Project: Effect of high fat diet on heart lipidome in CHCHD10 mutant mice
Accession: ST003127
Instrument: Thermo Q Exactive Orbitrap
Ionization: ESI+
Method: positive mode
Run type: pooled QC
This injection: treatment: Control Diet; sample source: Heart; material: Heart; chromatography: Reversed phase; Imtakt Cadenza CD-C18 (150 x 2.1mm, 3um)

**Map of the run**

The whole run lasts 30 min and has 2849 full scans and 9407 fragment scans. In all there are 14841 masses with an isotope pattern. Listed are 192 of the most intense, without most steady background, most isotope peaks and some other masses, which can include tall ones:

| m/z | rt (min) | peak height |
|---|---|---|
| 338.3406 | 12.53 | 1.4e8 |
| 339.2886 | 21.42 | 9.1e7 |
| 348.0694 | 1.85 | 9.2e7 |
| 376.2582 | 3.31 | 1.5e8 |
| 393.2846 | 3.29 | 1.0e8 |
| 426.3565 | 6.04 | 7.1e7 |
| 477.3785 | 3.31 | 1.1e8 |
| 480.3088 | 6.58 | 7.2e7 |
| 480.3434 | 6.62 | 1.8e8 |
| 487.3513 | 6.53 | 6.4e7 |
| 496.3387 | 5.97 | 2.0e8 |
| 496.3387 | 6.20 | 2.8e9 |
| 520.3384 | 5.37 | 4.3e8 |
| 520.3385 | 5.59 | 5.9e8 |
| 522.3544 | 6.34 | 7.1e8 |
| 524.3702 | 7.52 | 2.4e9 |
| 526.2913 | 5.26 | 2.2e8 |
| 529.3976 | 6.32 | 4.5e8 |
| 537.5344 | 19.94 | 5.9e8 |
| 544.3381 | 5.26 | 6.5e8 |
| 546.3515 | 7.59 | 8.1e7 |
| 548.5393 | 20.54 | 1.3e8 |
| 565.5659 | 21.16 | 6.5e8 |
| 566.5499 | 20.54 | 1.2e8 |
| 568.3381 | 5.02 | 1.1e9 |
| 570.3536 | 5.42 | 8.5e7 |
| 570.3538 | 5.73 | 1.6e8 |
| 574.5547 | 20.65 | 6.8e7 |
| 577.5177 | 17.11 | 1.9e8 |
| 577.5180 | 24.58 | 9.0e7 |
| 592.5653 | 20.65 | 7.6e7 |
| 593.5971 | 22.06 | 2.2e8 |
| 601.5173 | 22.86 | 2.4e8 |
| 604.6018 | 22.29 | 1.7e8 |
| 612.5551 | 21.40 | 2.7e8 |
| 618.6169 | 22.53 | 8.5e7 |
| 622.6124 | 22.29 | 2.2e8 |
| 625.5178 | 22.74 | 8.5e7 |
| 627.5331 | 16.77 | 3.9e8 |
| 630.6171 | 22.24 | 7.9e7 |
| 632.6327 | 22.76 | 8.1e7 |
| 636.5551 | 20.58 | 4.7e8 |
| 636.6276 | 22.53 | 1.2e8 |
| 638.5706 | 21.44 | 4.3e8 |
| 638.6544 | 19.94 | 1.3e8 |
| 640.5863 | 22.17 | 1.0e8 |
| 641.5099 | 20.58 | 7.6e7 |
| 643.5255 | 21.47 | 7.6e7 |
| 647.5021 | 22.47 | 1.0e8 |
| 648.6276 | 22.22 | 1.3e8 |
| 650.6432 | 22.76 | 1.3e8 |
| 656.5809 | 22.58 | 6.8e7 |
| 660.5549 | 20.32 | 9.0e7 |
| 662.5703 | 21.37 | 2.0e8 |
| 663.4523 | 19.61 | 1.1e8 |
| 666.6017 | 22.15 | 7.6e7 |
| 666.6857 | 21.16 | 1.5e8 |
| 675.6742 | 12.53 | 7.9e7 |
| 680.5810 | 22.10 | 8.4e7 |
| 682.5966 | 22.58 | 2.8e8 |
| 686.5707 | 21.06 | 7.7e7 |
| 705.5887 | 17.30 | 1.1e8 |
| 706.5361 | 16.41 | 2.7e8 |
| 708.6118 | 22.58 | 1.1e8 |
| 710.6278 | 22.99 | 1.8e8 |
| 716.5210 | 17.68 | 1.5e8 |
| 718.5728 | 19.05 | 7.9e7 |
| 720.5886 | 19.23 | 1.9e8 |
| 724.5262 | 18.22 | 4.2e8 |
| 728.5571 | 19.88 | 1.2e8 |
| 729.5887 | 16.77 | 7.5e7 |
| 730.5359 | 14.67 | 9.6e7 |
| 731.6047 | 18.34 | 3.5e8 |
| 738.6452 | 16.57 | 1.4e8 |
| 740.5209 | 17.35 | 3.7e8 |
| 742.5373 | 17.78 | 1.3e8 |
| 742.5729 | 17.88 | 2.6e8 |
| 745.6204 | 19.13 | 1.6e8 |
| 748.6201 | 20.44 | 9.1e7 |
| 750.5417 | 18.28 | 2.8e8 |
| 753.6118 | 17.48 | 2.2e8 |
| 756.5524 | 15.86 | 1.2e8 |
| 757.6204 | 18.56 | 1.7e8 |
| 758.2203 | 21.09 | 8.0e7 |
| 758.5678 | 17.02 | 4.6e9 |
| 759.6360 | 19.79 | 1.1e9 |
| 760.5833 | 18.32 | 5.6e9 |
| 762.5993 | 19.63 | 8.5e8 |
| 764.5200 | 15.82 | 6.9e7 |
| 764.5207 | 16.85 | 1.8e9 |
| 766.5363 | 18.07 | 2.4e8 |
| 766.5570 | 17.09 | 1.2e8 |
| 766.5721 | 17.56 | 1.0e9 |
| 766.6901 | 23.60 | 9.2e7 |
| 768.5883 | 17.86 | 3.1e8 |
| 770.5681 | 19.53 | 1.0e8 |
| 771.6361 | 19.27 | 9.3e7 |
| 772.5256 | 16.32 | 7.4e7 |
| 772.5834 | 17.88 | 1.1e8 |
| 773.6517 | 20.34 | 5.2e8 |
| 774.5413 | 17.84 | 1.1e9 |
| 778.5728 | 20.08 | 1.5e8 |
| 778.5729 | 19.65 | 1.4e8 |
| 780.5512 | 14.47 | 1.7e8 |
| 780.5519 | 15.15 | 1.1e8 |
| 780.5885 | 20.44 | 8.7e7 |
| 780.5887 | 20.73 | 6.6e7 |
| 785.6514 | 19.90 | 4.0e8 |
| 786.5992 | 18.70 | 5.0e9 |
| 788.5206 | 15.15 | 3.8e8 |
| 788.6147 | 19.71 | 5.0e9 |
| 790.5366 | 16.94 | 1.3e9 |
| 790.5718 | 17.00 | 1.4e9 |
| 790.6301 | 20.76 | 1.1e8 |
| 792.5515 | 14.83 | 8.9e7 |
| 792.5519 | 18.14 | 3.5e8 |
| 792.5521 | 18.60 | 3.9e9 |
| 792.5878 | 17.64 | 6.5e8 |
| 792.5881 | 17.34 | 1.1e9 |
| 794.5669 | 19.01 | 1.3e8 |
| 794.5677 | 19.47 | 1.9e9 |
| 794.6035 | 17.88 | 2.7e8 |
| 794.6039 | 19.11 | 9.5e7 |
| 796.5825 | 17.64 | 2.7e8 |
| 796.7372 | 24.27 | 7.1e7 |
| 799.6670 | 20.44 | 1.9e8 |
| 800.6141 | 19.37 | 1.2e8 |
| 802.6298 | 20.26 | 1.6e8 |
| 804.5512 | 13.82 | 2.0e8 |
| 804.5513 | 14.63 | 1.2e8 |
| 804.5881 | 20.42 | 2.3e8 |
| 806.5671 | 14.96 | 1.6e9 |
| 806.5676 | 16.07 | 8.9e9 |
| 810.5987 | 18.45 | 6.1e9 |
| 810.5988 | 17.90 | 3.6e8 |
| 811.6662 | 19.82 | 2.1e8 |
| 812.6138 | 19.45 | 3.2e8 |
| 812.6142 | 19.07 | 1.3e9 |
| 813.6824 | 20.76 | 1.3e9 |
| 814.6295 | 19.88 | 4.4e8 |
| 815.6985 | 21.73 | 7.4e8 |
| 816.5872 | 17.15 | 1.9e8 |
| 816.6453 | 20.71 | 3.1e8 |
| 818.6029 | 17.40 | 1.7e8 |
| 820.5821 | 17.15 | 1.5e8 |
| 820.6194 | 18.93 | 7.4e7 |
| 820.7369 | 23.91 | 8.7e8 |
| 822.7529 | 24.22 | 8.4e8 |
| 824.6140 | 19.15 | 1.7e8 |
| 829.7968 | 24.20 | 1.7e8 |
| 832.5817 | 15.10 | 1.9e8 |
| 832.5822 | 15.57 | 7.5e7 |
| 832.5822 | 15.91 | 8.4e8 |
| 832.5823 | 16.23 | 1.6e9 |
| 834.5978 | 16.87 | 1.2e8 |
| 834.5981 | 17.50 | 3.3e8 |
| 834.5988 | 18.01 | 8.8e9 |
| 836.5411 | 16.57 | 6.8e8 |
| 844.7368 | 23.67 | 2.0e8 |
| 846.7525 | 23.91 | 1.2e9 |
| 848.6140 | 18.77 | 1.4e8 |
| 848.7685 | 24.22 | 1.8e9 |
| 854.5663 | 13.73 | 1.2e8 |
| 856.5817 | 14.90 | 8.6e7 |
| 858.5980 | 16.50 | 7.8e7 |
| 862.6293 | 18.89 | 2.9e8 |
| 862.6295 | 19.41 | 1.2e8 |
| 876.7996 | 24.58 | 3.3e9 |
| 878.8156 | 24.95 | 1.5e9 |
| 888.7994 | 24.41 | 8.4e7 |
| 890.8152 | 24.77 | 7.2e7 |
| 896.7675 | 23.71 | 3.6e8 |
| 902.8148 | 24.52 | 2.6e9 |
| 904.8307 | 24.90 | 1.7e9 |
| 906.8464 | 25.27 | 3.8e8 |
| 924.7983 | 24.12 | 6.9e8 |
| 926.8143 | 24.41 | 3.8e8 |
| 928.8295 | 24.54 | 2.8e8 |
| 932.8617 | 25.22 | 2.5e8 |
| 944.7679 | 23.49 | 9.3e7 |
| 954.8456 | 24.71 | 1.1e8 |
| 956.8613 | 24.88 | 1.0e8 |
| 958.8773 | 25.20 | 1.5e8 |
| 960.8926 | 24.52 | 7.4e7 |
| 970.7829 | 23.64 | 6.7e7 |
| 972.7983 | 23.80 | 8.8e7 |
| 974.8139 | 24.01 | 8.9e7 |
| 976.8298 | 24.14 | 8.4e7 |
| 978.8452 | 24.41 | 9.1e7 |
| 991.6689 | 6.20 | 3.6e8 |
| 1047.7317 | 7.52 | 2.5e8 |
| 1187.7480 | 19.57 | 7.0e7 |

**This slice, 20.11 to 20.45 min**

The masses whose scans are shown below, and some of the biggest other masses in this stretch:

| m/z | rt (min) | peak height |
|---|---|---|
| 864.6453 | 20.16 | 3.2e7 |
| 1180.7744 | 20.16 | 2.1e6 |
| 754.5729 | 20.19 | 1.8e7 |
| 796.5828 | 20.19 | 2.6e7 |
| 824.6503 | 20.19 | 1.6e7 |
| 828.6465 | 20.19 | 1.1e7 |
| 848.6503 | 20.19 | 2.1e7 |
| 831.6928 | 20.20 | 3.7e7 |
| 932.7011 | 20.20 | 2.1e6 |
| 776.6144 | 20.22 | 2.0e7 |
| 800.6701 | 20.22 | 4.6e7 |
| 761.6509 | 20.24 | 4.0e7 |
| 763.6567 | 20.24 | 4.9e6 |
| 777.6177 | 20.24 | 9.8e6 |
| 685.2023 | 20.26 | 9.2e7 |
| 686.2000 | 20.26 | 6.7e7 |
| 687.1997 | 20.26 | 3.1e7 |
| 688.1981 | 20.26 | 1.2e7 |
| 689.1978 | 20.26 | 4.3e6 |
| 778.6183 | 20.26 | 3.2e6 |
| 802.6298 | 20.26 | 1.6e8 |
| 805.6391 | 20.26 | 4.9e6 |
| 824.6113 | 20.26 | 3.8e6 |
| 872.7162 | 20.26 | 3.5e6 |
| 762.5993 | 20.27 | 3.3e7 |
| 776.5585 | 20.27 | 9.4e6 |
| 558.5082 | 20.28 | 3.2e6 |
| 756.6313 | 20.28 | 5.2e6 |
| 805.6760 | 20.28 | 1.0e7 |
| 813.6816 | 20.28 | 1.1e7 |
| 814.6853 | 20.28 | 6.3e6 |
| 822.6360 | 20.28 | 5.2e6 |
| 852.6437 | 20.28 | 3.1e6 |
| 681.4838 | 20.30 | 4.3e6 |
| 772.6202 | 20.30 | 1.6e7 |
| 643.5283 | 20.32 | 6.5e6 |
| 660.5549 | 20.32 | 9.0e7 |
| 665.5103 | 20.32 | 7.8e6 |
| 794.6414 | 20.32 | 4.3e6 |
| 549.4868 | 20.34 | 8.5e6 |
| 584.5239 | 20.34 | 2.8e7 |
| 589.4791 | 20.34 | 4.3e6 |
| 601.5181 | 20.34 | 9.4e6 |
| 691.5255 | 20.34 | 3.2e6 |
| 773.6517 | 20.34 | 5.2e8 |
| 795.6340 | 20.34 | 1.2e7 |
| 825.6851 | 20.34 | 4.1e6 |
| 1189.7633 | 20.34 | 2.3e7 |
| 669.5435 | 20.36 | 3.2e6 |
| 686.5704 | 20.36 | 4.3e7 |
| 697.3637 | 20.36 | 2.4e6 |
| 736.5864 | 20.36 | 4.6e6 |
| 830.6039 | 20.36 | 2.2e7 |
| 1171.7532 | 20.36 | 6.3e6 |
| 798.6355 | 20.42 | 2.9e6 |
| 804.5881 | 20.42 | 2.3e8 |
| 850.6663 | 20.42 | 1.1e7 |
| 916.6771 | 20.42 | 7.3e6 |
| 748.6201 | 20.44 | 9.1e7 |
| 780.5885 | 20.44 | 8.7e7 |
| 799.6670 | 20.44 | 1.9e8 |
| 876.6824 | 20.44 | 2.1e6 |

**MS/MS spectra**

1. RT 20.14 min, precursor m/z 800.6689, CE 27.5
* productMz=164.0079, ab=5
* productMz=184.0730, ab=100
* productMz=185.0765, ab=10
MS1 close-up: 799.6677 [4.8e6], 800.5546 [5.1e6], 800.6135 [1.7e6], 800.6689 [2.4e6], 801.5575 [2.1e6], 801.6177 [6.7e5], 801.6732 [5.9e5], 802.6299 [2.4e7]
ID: [M+H]+ of SM 41:2;O2, C46H91N2O6P. The selected precursor is its M+1 isotope peak. The spectrum may be mixed.

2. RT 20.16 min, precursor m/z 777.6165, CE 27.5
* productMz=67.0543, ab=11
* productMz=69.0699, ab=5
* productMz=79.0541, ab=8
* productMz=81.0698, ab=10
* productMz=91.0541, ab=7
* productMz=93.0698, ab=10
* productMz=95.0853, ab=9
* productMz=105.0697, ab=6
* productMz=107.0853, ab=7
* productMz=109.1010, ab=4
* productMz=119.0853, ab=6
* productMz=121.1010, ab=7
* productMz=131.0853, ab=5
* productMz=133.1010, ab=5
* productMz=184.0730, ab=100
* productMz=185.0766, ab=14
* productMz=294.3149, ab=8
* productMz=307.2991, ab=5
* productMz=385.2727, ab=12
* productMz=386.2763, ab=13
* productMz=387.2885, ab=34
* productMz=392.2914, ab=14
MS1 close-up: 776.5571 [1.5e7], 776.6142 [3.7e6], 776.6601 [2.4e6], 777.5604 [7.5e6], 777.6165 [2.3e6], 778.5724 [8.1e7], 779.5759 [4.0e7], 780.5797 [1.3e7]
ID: Probably PC 35:0, C43H86NO8P, as [M+H]+. The selected precursor is its M+1 isotope peak. The spectrum may be mixed.

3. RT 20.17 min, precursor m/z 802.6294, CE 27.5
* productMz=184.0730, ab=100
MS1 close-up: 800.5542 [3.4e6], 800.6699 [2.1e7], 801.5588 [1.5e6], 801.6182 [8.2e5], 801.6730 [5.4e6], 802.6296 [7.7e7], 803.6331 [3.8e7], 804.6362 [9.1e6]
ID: [M+H]+ of PC 37:1, C45H88NO8P.

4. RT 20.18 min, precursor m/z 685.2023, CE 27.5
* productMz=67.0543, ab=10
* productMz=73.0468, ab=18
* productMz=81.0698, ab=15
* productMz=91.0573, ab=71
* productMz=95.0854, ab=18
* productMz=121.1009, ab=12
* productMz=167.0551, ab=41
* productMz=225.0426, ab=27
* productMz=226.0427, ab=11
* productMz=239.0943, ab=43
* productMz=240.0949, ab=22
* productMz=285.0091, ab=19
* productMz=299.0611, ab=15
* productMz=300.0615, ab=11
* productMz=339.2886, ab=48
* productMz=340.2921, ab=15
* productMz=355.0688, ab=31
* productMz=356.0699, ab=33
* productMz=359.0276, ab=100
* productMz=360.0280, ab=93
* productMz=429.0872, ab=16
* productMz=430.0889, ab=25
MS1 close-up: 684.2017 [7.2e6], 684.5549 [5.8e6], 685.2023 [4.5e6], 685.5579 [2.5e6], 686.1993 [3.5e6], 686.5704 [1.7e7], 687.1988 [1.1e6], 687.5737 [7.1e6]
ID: Low-mass fragments fit 121.1009 C9H13+, 95.0854 C7H11+, 81.0698 C6H9+, 67.0543 C5H7+. No confident formula. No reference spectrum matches. The spectrum may be mixed.

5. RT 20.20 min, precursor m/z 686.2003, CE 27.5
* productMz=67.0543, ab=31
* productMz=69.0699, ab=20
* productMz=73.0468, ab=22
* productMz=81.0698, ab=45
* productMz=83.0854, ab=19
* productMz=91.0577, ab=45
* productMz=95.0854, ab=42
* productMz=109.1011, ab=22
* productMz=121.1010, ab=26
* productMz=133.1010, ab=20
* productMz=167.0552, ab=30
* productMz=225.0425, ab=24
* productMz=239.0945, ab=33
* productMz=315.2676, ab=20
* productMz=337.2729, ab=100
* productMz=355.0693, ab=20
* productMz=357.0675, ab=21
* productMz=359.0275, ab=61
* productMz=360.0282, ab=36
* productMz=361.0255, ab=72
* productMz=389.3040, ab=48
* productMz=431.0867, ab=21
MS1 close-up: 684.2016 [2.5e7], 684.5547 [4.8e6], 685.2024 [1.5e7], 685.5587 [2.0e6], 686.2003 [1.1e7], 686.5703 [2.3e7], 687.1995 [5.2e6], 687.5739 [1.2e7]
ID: Low-mass fragments fit 133.1010 C10H13+, 121.1010 C9H13+, 109.1011 C8H13+, 95.0854 C7H11+, 83.0854 C6H11+, 81.0698 C6H9+, 69.0699 C5H9+, 67.0543 C5H7+. No confident formula. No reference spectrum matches. The spectrum may be mixed.

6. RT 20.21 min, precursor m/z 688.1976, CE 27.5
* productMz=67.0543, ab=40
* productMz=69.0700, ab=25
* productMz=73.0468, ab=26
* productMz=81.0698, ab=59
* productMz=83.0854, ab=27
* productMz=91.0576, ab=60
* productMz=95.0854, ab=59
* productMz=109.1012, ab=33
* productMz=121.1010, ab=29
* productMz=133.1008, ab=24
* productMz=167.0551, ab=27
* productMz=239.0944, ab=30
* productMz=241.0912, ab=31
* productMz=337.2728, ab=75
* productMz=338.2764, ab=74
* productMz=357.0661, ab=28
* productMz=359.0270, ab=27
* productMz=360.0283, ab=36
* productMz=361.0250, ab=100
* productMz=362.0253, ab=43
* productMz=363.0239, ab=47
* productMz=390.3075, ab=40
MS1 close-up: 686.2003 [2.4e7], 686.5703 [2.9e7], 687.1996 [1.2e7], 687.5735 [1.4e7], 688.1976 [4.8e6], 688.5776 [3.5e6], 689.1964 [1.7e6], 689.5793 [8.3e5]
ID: Low-mass fragments fit 133.1008 C10H13+, 121.1010 C9H13+, 109.1012 C8H13+, 95.0854 C7H11+, 83.0854 C6H11+, 81.0698 C6H9+, 69.0700 C5H9+, 67.0543 C5H7+. No confident formula. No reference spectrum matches. The spectrum may be mixed.

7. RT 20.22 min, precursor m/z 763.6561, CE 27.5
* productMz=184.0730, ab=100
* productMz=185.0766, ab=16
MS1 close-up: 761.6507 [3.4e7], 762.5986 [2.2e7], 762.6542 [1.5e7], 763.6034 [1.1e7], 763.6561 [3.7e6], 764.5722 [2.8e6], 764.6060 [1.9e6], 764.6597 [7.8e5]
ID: Probably SM 38:0;O2, C43H89N2O6P, as [M+H]+. The selected precursor is its M+2 isotope peak. The spectrum may be mixed.

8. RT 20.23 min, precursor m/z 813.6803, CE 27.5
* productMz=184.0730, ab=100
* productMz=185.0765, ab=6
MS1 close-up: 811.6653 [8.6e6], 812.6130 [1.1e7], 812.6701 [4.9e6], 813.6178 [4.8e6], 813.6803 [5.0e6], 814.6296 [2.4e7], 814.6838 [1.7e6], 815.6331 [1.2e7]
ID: SM 42:2;O2, C47H93N2O6P, [M+H]+; sphingomyelin by its class-specific fragments. Only the total of carbons and double bonds is known.

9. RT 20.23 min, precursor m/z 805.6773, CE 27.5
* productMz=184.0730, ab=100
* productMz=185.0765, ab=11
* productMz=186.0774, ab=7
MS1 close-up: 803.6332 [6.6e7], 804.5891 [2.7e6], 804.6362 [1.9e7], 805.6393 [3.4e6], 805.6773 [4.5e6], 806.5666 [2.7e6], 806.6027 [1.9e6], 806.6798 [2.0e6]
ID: Tentative composition C45H94N2O7P+. The spectrum may be mixed.

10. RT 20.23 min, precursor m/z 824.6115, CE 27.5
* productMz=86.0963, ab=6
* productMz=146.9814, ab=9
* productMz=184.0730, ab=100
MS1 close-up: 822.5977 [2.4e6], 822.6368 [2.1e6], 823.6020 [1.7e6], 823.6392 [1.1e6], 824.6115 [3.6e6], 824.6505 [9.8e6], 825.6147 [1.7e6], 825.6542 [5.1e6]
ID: Comes out with scan 3, and together they fit one molecule, C45H88NO8P, as [M+H]+ there and [M+Na]+ here. Without that clue: Likely formula C47H86NO8P ([M+H]+, ion C47H87NO8P+).
Fragment ions: 86.0963: C5H12N+

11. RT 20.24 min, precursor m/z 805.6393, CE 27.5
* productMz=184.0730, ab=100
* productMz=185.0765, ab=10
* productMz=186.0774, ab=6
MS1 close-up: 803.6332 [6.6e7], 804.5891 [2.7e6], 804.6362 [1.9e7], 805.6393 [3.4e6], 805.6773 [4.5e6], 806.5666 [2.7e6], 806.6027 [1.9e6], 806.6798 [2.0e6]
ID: Tentatively the lipid PC 36:1 (C44H86NO8P, [M+NH4]+). Another ion of the same compound would help confirm this. The spectrum may be mixed.

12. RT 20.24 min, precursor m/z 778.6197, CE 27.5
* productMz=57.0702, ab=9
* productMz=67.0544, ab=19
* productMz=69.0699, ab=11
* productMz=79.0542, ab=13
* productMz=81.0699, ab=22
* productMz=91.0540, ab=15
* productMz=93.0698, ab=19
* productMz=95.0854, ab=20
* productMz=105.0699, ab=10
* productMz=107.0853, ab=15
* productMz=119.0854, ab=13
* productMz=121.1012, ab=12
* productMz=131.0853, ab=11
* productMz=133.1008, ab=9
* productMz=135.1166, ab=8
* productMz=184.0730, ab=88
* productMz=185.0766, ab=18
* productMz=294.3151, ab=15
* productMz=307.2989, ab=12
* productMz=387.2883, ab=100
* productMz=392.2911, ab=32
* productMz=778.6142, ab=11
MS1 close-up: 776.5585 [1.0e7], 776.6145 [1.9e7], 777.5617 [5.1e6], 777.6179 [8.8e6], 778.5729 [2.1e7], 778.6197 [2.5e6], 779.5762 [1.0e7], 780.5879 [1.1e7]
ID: Probably PC 35:0, C43H86NO8P, as [M+H]+. The selected precursor is its M+2 isotope peak. The spectrum may be mixed.

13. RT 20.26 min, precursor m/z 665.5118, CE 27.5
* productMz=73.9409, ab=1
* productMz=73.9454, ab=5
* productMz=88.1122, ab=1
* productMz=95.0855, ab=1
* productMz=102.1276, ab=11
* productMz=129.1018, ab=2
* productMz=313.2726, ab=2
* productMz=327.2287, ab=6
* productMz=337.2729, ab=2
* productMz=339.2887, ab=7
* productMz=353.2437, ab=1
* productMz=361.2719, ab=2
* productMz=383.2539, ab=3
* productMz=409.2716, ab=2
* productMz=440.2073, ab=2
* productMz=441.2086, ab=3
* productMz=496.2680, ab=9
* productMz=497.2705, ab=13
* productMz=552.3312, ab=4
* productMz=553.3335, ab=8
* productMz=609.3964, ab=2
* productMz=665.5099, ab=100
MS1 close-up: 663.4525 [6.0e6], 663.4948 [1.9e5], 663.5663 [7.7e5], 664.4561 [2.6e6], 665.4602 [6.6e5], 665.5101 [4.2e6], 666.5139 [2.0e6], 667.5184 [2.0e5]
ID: Low-mass fragments fit 129.1018 C6H13N2O+, 102.1276 C6H16N+, 95.0855 C7H11+, 88.1122 C5H14N+. No confident formula. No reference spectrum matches.

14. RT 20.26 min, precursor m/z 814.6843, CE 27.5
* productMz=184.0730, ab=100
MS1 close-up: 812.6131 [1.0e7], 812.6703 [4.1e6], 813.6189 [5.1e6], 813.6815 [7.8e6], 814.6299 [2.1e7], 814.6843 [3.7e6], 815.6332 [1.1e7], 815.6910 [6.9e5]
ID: [M+H]+ of SM 42:2;O2, C47H93N2O6P. The selected precursor is its M+1 isotope peak. The spectrum may be mixed.

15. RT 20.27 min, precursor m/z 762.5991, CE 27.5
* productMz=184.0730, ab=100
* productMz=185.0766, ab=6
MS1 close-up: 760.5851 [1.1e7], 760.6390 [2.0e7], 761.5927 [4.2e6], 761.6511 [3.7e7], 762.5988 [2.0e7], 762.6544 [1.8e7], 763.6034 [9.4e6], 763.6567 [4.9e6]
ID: Likely formula C42H84NO8P ([M+H]+, ion C42H85NO8P+).

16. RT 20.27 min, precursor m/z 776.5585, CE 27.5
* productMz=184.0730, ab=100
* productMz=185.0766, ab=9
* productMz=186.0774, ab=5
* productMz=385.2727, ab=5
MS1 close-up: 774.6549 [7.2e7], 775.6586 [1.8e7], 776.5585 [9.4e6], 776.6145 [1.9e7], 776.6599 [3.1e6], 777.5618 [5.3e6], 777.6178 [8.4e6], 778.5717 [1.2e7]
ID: Ion formula C45H79NO7P+; adduct and structure open.
Fragment ions: 385.2727: C25H37O3+

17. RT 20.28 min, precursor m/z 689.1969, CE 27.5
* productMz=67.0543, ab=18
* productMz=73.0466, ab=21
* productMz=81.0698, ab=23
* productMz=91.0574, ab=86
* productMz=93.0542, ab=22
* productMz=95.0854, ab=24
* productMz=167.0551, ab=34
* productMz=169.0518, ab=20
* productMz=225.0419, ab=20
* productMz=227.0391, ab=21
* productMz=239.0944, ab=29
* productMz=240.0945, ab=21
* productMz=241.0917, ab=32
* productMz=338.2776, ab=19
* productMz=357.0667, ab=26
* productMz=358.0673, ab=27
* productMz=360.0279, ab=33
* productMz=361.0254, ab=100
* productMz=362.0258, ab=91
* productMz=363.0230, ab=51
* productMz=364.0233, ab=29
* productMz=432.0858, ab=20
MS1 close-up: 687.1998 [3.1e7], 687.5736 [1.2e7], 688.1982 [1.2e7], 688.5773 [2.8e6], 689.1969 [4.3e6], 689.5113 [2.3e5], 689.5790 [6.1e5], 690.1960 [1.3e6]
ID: Low-mass fragments fit 95.0854 C7H11+, 93.0542 C3H9O3+, 81.0698 C6H9+, 67.0543 C5H7+. No confident formula. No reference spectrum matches.

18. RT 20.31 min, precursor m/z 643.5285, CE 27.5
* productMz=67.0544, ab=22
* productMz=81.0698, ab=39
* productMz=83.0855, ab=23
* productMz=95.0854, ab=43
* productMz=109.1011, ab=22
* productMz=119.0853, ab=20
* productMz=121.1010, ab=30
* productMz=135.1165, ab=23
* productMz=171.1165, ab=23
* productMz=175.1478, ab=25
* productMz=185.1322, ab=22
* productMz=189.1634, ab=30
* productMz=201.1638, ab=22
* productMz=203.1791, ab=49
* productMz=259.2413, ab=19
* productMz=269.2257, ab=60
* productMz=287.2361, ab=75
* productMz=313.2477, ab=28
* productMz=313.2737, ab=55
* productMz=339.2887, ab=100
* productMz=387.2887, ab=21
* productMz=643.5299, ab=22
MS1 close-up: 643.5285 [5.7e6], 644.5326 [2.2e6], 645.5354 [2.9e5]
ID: Likely formula C41H70O5 ([M+H]+, ion C41H71O5+). Class: Glycerolipids.
Fragment ions: 643.5299: C41H71O5+ (precursor) | 387.2887: C25H39O3+ | 339.2887: C21H39O3+ | 313.2737: C19H37O3+ | 287.2361: C20H31O+ | 269.2257: C20H29+ | 259.2413: C19H31+ | 203.1791: C15H23+ | 201.1638: C15H21+ | 189.1634: C14H21+ | 185.1322: C14H17+ | 175.1478: C13H19+ | 171.1165: C13H15+ | 135.1165: C10H15+ | 121.1010: C9H13+ | 119.0853: C9H11+ | 109.1011: C8H13+ | 95.0854: C7H11+ | 83.0855: C6H11+ | 81.0698: C6H9+ | 67.0544: C5H7+

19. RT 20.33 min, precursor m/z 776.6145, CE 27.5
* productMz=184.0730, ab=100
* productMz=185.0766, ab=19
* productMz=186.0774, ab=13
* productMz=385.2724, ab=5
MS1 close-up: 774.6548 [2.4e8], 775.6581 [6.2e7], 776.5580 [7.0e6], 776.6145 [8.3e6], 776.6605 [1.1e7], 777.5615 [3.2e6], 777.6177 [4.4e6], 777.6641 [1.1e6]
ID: Likely formula C43H86NO8P ([M+H]+, ion C43H87NO8P+).
Fragment ions: 385.2724: C25H37O3+

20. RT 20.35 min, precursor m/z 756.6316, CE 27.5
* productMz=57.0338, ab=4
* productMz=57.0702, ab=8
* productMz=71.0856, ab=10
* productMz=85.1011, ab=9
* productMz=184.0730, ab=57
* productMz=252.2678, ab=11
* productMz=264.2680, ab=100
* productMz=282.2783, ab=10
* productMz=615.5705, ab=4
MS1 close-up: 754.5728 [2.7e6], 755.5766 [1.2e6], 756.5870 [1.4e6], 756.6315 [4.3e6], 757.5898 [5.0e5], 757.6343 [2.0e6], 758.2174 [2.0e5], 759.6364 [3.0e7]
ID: Lipid: HexCer 18:1;O2/20:0 (C44H85NO8, [M+H]+).
Fragment ions: 615.5705: C41H75O3+ | 282.2783: C18H36NO+ | 264.2680: C18H34N+ | 252.2678: C17H34N+ | 85.1011: C6H13+ | 71.0856: C5H11+ | 57.0702: C4H9+ | 57.0338: C3H5O+

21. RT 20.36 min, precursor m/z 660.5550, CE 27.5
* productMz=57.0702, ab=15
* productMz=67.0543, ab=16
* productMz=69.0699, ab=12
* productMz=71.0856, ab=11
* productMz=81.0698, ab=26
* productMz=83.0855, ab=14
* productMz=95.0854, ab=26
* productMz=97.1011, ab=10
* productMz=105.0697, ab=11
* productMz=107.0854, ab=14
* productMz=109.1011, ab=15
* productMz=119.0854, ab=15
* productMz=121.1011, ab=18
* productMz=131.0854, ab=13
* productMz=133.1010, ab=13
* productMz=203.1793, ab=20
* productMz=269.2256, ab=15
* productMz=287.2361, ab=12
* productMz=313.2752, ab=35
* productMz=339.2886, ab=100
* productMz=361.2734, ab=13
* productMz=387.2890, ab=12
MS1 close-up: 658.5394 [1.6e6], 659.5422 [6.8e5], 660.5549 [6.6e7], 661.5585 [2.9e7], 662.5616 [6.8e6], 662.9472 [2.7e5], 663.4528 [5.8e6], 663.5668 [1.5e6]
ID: Comes out with scan 18, and together they fit one molecule, C41H70O5, as [M+H]+ there and [M+NH4]+ here. So this ion is probably C41H74NO5+.
Fragment ions: 387.2890: C25H39O3+ | 361.2734: C23H37O3+ | 339.2886: C21H39O3+ | 313.2752: C22H35N+• | 287.2361: C20H31O+ | 269.2256: C20H29+ | 203.1793: C15H23+ | 133.1010: C10H13+ | 131.0854: C10H11+ | 121.1011: C9H13+ | 119.0854: C9H11+ | 109.1011: C8H13+ | 107.0854: C8H11+ | 105.0697: C8H9+ | 97.1011: C7H13+ | 95.0854: C7H11+ | 83.0855: C6H11+ | 81.0698: C6H9+ | 71.0856: C5H11+ | 69.0699: C5H9+ | 67.0543: C5H7+ | 57.0702: C4H9+

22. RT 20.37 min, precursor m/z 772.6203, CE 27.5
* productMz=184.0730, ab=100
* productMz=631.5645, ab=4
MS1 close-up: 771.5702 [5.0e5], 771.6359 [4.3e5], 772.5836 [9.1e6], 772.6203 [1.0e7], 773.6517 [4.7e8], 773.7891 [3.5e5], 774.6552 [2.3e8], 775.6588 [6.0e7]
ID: Level 3: PC O-36:2 | C44H86NO7P | [M+H]+.
Fragment ions: 631.5645: C41H75O4+

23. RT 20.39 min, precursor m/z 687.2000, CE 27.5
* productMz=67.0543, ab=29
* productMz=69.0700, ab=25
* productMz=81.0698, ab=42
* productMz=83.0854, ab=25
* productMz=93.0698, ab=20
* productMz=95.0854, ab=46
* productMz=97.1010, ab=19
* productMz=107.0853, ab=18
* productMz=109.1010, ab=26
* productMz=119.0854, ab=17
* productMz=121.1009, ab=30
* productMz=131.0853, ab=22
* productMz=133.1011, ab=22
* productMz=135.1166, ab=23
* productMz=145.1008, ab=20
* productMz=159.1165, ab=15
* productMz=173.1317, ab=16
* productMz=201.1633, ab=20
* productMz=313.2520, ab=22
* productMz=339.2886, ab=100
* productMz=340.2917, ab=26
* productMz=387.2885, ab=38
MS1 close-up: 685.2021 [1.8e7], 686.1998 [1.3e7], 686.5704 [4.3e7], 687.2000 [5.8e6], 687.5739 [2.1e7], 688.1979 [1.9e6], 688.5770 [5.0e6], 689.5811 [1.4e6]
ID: Low-mass fragments fit 173.1317 C13H17+, 159.1165 C12H15+, 145.1008 C11H13+, 135.1166 C10H15+, 133.1011 C10H13+, 131.0853 C10H11+, 121.1009 C9H13+, 119.0854 C9H11+, 109.1010 C8H13+, 107.0853 C8H11+, 97.1010 C7H13+, 95.0854 C7H11+, 93.0698 C7H9+, 83.0854 C6H11+, 81.0698 C6H9+, 69.0700 C5H9+, 67.0543 C5H7+. No confident formula. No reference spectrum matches. The spectrum may be mixed.

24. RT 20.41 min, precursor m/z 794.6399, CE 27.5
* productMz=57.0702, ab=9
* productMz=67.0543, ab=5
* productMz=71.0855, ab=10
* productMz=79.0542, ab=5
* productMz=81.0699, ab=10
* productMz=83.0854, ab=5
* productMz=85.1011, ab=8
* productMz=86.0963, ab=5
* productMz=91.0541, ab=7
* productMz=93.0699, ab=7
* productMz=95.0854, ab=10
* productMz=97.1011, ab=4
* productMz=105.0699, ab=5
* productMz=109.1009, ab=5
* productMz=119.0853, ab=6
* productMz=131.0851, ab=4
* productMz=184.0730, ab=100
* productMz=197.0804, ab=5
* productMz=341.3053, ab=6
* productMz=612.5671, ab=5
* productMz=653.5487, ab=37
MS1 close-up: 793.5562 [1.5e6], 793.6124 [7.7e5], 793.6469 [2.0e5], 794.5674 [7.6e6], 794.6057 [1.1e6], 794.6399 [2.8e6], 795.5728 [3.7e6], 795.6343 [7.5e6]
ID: Ion formula C47H89NO6P+; adduct and structure open. Another ion of the same compound would help confirm this.
Fragment ions: 341.3053: C21H41O3+ | 131.0851: C10H11+ | 119.0853: C9H11+ | 109.1009: C8H13+ | 105.0699: C8H9+ | 97.1011: C7H13+ | 95.0854: C7H11+ | 93.0699: C7H9+ | 91.0541: C7H7+ | 86.0963: C5H12N+ | 85.1011: C6H13+ | 83.0854: C6H11+ | 81.0699: C6H9+ | 79.0542: C6H7+ | 71.0855: C5H11+ | 67.0543: C5H7+ | 57.0702: C4H9+

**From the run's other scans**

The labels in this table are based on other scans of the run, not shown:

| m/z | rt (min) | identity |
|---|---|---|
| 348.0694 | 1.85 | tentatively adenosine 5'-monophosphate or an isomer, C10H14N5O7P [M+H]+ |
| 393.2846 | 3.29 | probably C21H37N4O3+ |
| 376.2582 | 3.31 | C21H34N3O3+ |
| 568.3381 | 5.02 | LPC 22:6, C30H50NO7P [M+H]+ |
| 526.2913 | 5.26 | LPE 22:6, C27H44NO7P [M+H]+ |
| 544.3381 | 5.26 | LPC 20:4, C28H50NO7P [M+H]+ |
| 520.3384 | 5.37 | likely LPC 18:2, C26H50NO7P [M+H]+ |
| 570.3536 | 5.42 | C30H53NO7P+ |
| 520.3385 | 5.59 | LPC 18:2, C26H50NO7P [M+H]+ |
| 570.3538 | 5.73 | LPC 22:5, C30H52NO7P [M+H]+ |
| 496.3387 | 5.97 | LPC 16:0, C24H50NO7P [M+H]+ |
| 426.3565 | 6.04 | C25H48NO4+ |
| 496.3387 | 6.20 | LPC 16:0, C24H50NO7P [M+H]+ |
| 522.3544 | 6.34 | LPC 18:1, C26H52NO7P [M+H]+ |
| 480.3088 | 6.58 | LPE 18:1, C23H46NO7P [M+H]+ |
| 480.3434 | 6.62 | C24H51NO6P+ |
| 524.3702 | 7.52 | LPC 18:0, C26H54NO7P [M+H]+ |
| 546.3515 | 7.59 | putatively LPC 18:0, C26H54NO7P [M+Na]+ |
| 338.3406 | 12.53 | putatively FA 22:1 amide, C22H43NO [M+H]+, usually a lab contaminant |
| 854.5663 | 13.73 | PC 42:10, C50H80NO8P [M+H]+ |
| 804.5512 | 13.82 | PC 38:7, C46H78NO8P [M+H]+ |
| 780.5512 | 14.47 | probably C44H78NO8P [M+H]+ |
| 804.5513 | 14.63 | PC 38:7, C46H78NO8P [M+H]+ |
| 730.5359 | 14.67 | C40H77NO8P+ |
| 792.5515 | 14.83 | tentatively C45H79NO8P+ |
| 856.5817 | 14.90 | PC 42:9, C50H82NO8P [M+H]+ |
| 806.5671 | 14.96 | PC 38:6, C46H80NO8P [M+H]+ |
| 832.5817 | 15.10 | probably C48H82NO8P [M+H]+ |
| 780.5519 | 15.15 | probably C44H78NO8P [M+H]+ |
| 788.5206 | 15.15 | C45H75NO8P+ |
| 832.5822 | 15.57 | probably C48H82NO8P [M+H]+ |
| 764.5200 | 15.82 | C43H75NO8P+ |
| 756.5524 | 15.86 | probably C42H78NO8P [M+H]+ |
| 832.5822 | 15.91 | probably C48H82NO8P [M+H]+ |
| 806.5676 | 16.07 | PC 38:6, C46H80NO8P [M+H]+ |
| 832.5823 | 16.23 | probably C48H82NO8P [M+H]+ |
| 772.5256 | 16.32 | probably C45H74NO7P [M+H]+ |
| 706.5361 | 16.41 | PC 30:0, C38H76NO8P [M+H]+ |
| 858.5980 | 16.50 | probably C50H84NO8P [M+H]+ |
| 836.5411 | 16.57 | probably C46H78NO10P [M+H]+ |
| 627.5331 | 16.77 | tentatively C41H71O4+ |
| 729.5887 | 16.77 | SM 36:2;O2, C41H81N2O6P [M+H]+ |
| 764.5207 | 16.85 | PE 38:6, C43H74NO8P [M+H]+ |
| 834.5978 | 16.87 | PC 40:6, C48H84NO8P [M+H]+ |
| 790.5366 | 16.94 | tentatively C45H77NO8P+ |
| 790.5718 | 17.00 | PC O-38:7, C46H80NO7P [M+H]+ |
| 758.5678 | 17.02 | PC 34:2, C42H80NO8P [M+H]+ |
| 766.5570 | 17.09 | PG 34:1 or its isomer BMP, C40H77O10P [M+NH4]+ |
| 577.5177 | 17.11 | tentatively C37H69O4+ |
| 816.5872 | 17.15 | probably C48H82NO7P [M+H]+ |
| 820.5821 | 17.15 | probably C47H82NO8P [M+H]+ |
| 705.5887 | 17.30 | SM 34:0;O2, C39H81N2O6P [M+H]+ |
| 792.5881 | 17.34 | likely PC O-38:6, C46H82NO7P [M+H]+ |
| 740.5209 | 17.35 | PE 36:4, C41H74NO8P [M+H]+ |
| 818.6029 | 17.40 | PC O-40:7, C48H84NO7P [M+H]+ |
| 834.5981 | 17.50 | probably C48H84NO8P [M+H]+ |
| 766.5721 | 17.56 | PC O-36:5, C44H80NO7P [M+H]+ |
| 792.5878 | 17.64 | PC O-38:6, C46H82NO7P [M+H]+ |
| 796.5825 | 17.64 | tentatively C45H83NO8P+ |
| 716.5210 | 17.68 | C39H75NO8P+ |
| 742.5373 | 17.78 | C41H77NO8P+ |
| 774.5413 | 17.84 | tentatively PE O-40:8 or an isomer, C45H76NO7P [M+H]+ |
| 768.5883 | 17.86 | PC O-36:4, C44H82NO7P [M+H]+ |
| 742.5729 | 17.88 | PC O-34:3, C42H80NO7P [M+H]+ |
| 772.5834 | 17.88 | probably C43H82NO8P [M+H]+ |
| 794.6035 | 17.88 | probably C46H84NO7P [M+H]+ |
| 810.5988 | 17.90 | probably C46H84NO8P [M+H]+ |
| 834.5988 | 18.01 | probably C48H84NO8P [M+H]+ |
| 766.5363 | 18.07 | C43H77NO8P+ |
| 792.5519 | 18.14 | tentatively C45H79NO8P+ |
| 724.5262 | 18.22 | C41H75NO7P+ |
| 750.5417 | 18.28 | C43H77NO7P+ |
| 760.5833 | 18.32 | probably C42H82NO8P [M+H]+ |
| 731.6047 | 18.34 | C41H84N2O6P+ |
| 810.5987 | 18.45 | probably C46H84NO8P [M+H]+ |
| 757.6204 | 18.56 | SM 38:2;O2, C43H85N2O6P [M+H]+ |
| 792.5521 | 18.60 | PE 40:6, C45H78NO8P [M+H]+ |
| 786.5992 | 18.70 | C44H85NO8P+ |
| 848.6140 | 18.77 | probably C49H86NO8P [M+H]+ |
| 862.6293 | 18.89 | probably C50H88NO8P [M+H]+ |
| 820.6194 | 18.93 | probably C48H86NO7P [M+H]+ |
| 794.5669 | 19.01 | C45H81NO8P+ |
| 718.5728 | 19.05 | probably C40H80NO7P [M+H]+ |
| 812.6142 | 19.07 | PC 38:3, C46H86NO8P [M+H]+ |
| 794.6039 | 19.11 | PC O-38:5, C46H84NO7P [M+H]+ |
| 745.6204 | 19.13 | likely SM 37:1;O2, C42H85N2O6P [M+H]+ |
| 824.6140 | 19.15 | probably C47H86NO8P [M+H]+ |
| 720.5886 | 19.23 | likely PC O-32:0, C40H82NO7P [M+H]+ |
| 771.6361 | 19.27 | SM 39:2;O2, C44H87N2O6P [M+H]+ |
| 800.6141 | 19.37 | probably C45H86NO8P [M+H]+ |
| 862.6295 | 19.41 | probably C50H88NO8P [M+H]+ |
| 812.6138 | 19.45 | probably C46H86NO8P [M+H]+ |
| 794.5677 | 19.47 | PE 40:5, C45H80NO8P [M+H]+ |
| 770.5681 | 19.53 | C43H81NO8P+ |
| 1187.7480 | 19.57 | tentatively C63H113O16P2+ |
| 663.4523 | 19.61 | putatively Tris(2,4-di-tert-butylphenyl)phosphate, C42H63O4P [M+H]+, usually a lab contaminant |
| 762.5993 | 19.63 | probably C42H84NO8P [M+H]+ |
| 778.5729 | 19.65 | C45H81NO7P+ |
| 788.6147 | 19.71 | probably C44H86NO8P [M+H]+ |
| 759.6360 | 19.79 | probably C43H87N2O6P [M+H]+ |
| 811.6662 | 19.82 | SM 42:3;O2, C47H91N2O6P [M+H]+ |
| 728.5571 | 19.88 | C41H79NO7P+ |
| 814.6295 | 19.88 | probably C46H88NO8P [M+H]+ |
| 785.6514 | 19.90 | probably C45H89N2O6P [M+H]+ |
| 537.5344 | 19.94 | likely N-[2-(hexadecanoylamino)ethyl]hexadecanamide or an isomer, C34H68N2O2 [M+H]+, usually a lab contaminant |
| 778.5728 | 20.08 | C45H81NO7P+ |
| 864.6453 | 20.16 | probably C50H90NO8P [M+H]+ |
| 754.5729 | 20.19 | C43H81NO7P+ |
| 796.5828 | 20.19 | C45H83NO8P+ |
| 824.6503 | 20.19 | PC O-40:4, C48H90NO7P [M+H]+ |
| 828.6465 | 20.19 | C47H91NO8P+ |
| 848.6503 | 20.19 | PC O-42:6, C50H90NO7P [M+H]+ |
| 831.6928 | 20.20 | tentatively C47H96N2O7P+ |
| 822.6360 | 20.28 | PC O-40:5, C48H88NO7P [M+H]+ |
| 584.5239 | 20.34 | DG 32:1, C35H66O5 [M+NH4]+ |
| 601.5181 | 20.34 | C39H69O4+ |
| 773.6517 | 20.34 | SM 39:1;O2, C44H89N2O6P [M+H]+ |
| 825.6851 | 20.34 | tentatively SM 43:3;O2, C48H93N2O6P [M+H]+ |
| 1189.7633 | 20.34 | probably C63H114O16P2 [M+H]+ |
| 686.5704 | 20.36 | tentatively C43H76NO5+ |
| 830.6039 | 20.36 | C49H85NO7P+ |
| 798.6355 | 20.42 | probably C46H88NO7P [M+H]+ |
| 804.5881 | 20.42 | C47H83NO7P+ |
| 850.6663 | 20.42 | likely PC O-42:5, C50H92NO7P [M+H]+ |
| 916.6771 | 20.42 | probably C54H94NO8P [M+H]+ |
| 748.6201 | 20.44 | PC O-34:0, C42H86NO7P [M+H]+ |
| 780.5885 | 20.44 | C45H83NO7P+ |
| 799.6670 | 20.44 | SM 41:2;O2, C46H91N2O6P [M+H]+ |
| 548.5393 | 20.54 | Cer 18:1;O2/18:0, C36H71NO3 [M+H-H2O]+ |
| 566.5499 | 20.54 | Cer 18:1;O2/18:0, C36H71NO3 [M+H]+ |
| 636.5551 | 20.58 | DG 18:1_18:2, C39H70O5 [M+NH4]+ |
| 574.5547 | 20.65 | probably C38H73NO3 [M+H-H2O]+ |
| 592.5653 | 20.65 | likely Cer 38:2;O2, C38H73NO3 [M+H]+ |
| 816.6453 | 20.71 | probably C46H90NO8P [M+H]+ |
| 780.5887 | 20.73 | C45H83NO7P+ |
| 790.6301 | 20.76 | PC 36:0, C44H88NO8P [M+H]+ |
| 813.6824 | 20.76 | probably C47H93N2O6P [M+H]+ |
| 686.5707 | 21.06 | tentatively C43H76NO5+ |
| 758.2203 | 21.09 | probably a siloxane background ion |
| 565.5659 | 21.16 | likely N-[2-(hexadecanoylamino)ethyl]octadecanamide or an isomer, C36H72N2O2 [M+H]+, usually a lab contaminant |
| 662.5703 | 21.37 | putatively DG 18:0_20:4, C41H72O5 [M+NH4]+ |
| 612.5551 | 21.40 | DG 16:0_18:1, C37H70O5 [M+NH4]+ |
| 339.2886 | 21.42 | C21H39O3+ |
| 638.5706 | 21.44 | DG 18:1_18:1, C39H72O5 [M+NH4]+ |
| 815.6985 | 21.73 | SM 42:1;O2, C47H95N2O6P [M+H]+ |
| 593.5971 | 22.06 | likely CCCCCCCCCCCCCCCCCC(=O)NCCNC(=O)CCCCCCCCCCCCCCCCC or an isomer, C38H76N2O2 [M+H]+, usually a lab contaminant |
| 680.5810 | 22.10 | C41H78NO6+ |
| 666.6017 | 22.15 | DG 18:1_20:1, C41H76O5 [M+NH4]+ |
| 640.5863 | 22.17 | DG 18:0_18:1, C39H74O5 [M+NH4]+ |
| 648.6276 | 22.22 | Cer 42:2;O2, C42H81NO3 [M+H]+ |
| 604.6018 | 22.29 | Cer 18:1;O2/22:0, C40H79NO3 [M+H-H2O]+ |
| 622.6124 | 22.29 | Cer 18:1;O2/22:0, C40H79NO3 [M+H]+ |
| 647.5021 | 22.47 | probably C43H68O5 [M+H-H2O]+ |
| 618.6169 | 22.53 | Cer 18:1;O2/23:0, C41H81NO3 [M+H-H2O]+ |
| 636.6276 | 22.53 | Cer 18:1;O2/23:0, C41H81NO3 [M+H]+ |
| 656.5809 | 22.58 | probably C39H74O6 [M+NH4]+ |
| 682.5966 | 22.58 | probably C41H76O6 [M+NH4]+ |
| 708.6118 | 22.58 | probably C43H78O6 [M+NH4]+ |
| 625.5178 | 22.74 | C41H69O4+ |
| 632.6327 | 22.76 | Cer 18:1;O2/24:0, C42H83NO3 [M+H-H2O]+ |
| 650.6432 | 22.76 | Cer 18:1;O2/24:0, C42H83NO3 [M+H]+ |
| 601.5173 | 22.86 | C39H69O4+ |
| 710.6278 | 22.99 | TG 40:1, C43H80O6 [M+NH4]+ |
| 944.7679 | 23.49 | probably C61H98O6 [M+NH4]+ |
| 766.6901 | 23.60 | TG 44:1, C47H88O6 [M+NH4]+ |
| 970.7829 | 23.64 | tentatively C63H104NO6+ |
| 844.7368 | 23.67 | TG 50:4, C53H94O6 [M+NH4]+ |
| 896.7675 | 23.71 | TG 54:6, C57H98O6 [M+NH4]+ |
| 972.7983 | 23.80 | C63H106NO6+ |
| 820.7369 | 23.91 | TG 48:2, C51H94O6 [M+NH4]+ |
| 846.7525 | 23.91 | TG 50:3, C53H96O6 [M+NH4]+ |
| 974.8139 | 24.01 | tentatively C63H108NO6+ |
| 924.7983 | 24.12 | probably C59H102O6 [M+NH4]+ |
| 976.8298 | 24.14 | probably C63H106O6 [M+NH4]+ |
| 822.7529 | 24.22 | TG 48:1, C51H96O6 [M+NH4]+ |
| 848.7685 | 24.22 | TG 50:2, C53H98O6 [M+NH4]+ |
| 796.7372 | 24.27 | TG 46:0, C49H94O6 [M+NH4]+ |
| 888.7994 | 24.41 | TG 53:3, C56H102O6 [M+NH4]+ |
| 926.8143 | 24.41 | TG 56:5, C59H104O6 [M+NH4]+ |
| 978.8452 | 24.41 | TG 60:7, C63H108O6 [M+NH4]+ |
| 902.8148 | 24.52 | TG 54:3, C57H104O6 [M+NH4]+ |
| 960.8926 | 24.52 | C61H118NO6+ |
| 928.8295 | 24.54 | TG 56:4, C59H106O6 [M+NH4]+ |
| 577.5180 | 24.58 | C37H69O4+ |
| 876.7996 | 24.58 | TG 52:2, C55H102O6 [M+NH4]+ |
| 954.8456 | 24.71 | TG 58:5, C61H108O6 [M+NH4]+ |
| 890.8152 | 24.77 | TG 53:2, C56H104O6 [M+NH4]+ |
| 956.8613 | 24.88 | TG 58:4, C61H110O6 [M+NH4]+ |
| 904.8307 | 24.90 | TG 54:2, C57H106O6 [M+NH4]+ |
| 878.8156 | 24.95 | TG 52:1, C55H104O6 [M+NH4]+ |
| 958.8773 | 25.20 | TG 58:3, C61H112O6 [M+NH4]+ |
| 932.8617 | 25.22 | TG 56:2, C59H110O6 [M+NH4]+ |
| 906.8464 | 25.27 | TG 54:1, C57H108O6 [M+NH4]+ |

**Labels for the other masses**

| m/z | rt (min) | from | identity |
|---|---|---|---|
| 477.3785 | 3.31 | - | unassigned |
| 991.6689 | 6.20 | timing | probably [2M+H]+ of the molecule that gives 496.3387 (LPC 16:0) |
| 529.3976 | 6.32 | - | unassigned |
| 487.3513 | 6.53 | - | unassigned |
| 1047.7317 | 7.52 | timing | probably [2M+H]+ of the molecule that gives 524.3702 (LPC 18:0) |
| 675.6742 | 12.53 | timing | probably [2M+H]+ of the molecule that gives 338.3406 (putatively FA 22:1 amide), usually a lab contaminant |
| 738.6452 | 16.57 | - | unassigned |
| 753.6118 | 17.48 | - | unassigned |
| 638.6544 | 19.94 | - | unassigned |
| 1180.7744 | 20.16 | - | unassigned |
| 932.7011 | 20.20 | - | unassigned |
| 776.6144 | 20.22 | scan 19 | probably C43H86NO8P [M+H]+ |
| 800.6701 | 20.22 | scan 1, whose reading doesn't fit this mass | unassigned |
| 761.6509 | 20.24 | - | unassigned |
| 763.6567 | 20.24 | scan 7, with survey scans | probably an isotope peak of 761.6509 |
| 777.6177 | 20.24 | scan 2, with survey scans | probably an isotope peak of 776.6144 |
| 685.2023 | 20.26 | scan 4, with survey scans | probably an isotope peak of 684.2016 |
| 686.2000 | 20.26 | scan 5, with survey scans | probably an isotope peak of 684.2016 |
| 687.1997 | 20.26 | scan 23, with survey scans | probably an isotope peak of 684.2016 |
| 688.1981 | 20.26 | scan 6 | unassigned |
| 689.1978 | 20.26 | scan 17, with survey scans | probably an isotope peak of 688.1981 |
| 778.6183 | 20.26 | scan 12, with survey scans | probably an isotope peak of 776.6144 |
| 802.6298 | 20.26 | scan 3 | PC 37:1, C45H88NO8P [M+H]+ |
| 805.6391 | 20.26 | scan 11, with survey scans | probably an isotope peak of 802.6298, and not the ion that its scan alone suggests |
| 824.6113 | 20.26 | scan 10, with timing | probably C47H86NO8P [M+H]+, though it may just be [M+Na]+ of the molecule that gives 802.6298 (PC 37:1) |
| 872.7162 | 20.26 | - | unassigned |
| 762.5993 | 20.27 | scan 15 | probably C42H84NO8P [M+H]+ |
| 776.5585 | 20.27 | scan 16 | C45H79NO7P+ |
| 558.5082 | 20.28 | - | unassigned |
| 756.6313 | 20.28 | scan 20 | HexCer 18:1;O2/20:0, C44H85NO8 [M+H]+ |
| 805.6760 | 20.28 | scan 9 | tentatively C45H94N2O7P+ (the spectrum may be mixed) |
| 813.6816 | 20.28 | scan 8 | SM 42:2;O2, C47H93N2O6P [M+H]+ |
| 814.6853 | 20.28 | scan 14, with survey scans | probably an isotope peak of 813.6816 |
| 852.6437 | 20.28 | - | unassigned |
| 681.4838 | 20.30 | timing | probably [M+K]+ of the molecule that gives 643.5283 (C41H70O5) |
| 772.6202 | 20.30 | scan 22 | PC O-36:2, C44H86NO7P [M+H]+ |
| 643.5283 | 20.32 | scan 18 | probably C41H70O5 [M+H]+ |
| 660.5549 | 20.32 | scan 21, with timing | probably [M+NH4]+ of the molecule that gives 643.5283 (C41H70O5) |
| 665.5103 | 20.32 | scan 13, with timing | probably [M+Na]+ of the molecule that gives 643.5283 (C41H70O5) |
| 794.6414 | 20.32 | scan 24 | probably C47H89NO6P+ |
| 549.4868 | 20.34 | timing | probably [M+H-H2O]+ of the molecule that gives 584.5239 (DG 32:1) |
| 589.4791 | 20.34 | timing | probably [M+Na]+ of the molecule that gives 584.5239 (DG 32:1) |
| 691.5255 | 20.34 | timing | probably [M+Na]+ of the molecule that gives 686.5704 (tentatively C43H72O5) |
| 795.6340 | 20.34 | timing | probably [M+Na]+ of the molecule that gives 773.6517 (SM 39:1;O2) |
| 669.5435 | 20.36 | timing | probably [M+H]+ of the molecule that gives 686.5704 (tentatively C43H72O5) |
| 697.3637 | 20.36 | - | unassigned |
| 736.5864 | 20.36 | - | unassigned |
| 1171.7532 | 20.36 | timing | probably [M+H-H2O]+ of the molecule that gives 1189.7633 (C63H114O16P2) |
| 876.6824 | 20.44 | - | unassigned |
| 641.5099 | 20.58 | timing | probably [M+Na]+ of the molecule that gives 636.5551 (DG 18:1_18:2) |
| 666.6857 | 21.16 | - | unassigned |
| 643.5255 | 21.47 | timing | probably [M+Na]+ of the molecule that gives 638.5706 (DG 18:1_18:1) |
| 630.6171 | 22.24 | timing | probably [M+H-H2O]+ of the molecule that gives 648.6276 (Cer 42:2;O2) |
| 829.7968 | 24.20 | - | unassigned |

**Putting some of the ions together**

- At 6.20 min, 2 masses probably come from one molecule, LPC 16:0 (C24H50NO7P): 496.3387 [M+H]+ and 991.6689 [2M+H]+.
- At 7.52 min, 2 masses probably come from one molecule, LPC 18:0 (C26H54NO7P): 524.3702 [M+H]+ and 1047.7317 [2M+H]+.
- At 12.53 min, 2 masses probably come from one molecule, putatively FA 22:1 amide (C22H43NO), usually a lab contaminant: 338.3406 [M+H]+ and 675.6742 [2M+H]+.
- At 20.32 min, 4 masses probably come from one molecule, C41H70O5: 643.5283 [M+H]+, 665.5103 [M+Na]+, 660.5549 [M+NH4]+ and 681.4838 [M+K]+.
- At 20.34 min, 2 masses probably come from one molecule, SM 39:1;O2 (C44H89N2O6P): 773.6517 [M+H]+ and 795.6340 [M+Na]+.
- At 20.34 min, 3 masses probably come from one molecule, DG 32:1 (C35H66O5): 584.5239 [M+NH4]+, 589.4791 [M+Na]+ and 549.4868 [M+H-H2O]+.
- At 20.34 min, 2 masses probably come from one molecule, C63H114O16P2: 1189.7633 [M+H]+ and 1171.7532 [M+H-H2O]+.
- At 20.36 min, 3 masses probably come from one molecule, C43H72O5: 686.5704 [M+NH4]+, 669.5435 [M+H]+ and 691.5255 [M+Na]+.
- At 20.58 min, 2 masses probably come from one molecule, DG 18:1_18:2 (C39H70O5): 636.5551 [M+NH4]+ and 641.5099 [M+Na]+.
- At 21.44 min, 2 masses probably come from one molecule, DG 18:1_18:1 (C39H72O5): 638.5706 [M+NH4]+ and 643.5255 [M+Na]+.
- At 22.22 min, 2 masses probably come from one molecule, Cer 42:2;O2 (C42H81NO3): 648.6276 [M+H]+ and 630.6171 [M+H-H2O]+.